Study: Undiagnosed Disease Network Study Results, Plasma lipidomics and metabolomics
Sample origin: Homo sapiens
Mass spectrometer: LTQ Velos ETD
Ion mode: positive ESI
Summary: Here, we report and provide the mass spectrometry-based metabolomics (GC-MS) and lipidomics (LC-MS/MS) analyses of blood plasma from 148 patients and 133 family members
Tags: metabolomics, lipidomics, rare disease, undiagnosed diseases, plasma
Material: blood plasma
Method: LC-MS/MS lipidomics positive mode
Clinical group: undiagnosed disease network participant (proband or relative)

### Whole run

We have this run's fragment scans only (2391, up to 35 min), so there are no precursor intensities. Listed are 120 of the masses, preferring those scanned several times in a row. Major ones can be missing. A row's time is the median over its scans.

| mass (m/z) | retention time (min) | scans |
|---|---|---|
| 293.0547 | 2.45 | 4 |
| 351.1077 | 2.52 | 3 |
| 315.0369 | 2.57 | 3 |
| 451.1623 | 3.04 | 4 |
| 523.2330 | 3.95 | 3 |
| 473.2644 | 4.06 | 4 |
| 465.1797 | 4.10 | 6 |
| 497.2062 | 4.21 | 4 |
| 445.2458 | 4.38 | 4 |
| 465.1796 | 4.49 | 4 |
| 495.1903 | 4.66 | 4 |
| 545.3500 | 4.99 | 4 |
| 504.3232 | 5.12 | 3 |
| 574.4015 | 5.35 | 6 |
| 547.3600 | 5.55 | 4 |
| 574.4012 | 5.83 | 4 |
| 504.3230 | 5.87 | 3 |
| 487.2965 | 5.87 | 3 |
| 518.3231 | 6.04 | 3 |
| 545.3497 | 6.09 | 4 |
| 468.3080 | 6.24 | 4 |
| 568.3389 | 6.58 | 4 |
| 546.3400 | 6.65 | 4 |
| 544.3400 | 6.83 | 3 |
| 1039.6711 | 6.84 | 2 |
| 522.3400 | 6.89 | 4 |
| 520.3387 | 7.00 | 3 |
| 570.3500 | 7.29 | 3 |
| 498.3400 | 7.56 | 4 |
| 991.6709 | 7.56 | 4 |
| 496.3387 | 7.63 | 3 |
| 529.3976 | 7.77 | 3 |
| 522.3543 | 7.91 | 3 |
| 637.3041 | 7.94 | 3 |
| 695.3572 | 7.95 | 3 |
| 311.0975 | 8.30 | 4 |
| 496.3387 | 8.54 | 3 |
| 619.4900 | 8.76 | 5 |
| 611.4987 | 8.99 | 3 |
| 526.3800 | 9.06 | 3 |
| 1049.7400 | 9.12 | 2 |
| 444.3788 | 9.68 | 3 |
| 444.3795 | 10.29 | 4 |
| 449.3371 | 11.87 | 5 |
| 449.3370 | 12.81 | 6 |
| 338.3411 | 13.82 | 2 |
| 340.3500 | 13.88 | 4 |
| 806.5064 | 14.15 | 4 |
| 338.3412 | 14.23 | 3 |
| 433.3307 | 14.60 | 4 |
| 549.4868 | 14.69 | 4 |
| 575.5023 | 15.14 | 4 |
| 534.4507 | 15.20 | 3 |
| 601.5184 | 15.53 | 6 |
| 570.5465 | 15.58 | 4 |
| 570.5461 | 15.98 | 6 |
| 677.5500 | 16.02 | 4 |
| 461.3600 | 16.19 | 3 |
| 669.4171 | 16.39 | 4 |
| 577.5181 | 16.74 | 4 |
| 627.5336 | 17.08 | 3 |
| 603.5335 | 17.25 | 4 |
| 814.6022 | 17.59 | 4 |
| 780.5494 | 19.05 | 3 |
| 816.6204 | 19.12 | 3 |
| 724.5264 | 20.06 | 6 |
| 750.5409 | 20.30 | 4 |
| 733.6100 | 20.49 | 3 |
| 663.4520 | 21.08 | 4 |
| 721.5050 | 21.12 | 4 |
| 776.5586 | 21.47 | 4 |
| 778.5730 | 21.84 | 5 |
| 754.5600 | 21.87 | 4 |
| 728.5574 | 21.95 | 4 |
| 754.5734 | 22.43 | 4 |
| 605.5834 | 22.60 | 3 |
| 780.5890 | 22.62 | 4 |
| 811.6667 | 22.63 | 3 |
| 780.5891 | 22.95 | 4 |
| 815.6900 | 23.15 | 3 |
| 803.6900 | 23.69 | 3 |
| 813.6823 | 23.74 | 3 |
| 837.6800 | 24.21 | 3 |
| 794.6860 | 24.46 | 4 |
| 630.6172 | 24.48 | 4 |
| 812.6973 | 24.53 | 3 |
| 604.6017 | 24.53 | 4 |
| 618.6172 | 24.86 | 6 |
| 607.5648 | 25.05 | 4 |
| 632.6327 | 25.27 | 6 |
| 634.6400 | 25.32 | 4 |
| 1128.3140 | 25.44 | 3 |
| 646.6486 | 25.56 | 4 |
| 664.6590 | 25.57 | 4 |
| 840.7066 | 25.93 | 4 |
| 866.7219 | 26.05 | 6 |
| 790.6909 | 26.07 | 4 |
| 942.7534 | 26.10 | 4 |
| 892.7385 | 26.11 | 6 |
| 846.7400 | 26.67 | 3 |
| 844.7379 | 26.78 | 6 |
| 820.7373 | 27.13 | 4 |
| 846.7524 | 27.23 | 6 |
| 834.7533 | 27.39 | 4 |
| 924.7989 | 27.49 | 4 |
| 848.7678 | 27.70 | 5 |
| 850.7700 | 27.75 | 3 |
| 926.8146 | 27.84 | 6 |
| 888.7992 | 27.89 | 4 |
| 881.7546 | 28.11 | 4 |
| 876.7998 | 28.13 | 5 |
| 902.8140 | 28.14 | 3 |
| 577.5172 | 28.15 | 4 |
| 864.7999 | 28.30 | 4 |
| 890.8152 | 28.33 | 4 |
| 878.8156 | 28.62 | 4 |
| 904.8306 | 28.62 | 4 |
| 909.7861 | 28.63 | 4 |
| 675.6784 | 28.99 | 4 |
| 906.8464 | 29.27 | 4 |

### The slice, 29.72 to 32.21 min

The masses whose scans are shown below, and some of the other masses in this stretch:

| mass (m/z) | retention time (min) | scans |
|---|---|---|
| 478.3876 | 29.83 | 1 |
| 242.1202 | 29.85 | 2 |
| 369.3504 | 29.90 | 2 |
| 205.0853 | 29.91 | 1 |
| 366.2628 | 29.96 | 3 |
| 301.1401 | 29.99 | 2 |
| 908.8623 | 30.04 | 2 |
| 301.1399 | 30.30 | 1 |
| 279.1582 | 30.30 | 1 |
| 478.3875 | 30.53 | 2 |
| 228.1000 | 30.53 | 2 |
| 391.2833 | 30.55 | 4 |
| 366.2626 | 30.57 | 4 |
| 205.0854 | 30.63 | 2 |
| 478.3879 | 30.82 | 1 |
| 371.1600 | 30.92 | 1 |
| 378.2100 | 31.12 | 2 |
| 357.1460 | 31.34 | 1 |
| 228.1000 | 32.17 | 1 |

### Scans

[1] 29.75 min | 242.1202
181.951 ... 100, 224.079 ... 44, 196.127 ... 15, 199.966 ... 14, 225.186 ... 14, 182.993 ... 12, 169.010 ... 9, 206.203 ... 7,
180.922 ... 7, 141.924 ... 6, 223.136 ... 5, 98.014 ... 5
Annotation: Tentative composition C12H20NO2S+. A better scan would help confirm this. Much of the strong signal is not assigned to this ion.

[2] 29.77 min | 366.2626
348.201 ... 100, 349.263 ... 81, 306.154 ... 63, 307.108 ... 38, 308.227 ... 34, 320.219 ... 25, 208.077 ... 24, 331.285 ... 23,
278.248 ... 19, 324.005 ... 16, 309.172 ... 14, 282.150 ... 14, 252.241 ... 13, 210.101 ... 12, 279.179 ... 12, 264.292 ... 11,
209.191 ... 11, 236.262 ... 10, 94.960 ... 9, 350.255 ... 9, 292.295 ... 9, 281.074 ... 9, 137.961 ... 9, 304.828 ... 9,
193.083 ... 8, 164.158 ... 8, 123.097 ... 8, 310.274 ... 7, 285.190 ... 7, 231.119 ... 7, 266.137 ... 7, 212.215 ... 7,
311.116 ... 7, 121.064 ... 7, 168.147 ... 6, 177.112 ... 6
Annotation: Tentative composition C21H36NO4+. A better scan would help confirm this. Much of the strong signal is not assigned to this ion.

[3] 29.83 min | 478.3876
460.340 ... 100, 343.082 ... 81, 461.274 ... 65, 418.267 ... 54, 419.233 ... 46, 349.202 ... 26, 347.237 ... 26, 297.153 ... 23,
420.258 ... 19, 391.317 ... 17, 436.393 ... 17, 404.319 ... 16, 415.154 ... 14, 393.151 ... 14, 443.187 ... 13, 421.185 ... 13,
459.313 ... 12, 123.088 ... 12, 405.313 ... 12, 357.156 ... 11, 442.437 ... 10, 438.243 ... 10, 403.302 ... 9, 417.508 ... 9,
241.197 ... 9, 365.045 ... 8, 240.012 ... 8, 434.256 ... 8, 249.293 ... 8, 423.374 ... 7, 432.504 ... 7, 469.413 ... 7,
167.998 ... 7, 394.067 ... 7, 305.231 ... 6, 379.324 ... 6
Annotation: Tentative composition C29H52NO4+. A better scan would help confirm this. Much of the strong signal is not assigned to this ion.

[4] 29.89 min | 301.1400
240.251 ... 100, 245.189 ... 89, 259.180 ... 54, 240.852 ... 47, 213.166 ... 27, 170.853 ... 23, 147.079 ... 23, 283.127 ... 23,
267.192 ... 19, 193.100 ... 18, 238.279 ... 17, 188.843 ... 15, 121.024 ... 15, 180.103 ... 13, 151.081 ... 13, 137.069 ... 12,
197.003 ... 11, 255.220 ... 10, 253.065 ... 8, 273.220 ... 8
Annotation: Tentative composition C16H22NaO4+. A better scan would help confirm this.

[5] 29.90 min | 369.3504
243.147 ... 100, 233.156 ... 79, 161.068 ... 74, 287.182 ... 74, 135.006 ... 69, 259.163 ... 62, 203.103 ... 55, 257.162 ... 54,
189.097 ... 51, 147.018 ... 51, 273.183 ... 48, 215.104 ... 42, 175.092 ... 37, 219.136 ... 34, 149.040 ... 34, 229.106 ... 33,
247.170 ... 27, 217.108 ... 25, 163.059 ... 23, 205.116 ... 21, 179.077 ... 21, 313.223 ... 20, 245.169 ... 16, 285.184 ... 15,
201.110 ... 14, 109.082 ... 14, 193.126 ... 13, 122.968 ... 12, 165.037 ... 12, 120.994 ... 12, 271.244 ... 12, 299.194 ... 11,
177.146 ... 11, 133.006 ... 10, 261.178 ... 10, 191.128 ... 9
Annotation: Composition C27H45+; not identified further. A better scan would help confirm this. Much of the strong signal is not assigned to this ion.

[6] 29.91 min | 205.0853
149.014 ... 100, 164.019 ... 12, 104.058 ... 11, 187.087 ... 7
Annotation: Composition C12H13O3+; not identified further. A better scan would help confirm this. Much of the strong signal is not assigned to this ion.

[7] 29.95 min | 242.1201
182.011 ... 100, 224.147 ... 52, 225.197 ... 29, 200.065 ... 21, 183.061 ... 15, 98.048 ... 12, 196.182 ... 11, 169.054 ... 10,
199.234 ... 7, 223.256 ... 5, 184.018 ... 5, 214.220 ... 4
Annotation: Tentative composition C12H20NO2S+. A better scan would help confirm this. Much of the strong signal is not assigned to this ion.

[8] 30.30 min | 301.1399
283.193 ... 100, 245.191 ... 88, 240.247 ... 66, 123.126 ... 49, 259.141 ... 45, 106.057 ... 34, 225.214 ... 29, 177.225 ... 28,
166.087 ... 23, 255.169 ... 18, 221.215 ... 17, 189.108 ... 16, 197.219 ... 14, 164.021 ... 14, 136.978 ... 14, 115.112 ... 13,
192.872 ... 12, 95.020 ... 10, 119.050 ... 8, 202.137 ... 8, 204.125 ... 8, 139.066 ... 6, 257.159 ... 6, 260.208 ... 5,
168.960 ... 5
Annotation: Tentative composition C16H22NaO4+. A better scan would help confirm this.

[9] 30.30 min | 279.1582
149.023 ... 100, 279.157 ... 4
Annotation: C16H23O4+; most likely C16H22O4 as [M+H]+. No structure assigned. Class: Benzene and substituted derivatives.
Ranked candidates for C16H22O4 [M+H]+:
  Dibutyl phthalate, CCCCOC(=O)c1ccccc1C(=O)OCCCC 0.27
  Diisobutyl phthalate, CC(C)COC(=O)c1ccccc1C(=O)OCC(C)C 0.05
  Octyl hydrogen phthalate, CCCCCCCCOC(=O)c1ccccc1C(=O)O 0.05
  other 0.63
Peak formulas, by exact mass:
  149.023 C8H5O3+
  279.157 C16H23O4+ precursor

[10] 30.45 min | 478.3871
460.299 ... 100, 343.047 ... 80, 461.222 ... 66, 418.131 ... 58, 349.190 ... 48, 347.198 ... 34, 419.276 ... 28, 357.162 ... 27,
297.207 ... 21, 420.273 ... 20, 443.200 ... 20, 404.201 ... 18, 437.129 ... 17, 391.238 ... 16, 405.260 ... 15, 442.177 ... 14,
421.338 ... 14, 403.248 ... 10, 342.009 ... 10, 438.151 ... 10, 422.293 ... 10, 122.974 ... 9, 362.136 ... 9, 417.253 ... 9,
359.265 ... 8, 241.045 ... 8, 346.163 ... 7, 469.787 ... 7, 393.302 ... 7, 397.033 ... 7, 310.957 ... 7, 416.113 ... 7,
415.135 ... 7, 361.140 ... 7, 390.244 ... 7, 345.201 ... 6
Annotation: Tentative composition C29H52NO4+. A better scan would help confirm this. Much of the strong signal is not assigned to this ion.

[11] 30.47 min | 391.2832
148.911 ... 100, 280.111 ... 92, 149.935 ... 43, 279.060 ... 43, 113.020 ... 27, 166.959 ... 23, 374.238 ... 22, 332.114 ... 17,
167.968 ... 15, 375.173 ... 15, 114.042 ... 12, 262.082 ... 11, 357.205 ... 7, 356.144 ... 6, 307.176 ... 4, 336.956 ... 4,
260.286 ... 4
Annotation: Tentative composition C24H39O4+. A better scan would help confirm this. Much of the strong signal is not assigned to this ion.

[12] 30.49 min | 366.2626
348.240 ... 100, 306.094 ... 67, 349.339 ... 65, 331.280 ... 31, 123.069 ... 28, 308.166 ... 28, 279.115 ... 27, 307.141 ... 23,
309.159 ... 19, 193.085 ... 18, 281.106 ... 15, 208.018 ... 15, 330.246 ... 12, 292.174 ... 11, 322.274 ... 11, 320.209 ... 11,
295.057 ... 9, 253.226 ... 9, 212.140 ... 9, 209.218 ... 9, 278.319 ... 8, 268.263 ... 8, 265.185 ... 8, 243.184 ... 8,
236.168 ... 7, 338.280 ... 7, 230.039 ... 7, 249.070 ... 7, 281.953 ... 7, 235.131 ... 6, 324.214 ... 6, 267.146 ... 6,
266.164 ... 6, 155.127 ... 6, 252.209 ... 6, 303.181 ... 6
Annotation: Composition C21H36NO4+; not identified further. A better scan would help confirm this. Much of the strong signal is not assigned to this ion.

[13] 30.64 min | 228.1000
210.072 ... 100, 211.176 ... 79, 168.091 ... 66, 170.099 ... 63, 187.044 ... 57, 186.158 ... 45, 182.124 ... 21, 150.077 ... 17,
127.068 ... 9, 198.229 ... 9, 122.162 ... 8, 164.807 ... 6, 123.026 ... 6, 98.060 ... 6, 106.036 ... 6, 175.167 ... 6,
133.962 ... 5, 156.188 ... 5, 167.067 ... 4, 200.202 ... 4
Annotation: Small ions: 150.077 C6H8N5+, 98.060 C5H8NO+. No confident formula. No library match.

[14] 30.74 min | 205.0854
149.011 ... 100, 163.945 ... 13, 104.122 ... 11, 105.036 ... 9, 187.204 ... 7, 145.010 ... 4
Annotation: Tentative composition C12H13O3+. A better scan would help confirm this. Much of the strong signal is not assigned to this ion.

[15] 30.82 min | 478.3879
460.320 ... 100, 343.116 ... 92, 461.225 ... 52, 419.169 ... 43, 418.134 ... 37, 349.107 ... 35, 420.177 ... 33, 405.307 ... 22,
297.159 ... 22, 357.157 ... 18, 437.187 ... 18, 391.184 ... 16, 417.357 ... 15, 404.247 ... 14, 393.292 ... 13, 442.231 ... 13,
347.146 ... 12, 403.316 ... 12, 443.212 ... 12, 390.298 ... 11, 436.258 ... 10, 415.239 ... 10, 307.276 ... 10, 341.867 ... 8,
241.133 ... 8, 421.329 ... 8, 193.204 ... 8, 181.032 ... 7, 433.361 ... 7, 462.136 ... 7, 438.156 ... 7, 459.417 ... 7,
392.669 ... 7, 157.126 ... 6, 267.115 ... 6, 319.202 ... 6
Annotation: Tentative composition C29H52NO4+. A better scan would help confirm this. Much of the strong signal is not assigned to this ion.

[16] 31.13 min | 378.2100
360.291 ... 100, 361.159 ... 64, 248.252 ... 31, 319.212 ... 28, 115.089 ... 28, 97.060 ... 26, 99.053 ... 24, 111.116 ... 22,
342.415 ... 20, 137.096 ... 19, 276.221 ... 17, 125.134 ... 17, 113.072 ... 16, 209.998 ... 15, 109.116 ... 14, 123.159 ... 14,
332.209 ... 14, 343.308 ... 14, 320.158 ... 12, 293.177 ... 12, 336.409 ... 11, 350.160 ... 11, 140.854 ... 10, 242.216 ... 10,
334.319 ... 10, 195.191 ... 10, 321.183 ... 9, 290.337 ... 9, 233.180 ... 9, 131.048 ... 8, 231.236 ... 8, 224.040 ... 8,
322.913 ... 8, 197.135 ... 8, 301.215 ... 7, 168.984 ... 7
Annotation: Tentative composition C17H32NO8+. A better scan would help confirm this. Much of the strong signal is not assigned to this ion.

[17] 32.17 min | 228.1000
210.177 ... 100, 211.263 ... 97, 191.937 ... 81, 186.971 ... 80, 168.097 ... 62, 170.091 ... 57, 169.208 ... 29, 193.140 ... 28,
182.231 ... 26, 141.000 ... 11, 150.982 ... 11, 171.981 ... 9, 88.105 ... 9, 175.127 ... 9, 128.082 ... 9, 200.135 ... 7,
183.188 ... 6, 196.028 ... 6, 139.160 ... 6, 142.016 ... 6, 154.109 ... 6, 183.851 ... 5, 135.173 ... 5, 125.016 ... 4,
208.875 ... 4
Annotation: Small ions: 154.109 C6H12N5+, 128.082 C5H10N3O+. No confident formula. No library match.

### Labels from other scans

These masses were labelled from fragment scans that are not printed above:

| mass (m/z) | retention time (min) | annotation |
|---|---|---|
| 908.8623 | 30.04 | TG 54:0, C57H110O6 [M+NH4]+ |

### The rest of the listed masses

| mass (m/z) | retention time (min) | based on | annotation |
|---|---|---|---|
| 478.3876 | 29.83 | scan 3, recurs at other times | tentatively C29H52NO4+ (the spectrum may be mixed) (perhaps background, or a peak's tail) |
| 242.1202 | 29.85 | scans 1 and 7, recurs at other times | tentatively C12H20NO2S+ (the spectrum may be mixed) (perhaps background, or a peak's tail) |
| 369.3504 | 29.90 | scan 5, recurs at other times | probably C27H45+ (the spectrum may be mixed) (perhaps background, or a peak's tail) |
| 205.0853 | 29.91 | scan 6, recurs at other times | probably C12H13O3+ (the spectrum may be mixed) (perhaps background, or a peak's tail) |
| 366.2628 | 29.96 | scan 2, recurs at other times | tentatively C21H36NO4+ (the spectrum may be mixed) (perhaps background, or a peak's tail) |
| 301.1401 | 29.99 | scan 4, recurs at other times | tentatively C16H22NaO4+ (perhaps background, or a peak's tail) |
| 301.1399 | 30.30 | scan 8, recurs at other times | tentatively C16H22NaO4+ (perhaps background, or a peak's tail) |
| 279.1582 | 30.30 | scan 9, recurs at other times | probably C16H22O4 [M+H]+ (perhaps background, or a peak's tail) |
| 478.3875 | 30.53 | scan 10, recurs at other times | tentatively C29H52NO4+ (the spectrum may be mixed) (perhaps background, or a peak's tail) |
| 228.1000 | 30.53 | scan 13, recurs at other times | unassigned (perhaps background, or a peak's tail) |
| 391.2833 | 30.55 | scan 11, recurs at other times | tentatively C24H39O4+ (the spectrum may be mixed) (perhaps background, or a peak's tail) |
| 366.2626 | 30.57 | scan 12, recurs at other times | probably C21H36NO4+ (the spectrum may be mixed) (perhaps background, or a peak's tail) |
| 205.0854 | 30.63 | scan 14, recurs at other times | tentatively C12H13O3+ (the spectrum may be mixed) (perhaps background, or a peak's tail) |
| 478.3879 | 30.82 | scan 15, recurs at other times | tentatively C29H52NO4+ (the spectrum may be mixed) (perhaps background, or a peak's tail) |
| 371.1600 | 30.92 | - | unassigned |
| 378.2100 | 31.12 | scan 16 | tentatively C17H32NO8+ (the spectrum may be mixed) |
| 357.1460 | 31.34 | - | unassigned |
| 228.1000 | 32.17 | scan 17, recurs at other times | unassigned (perhaps background, or a peak's tail) |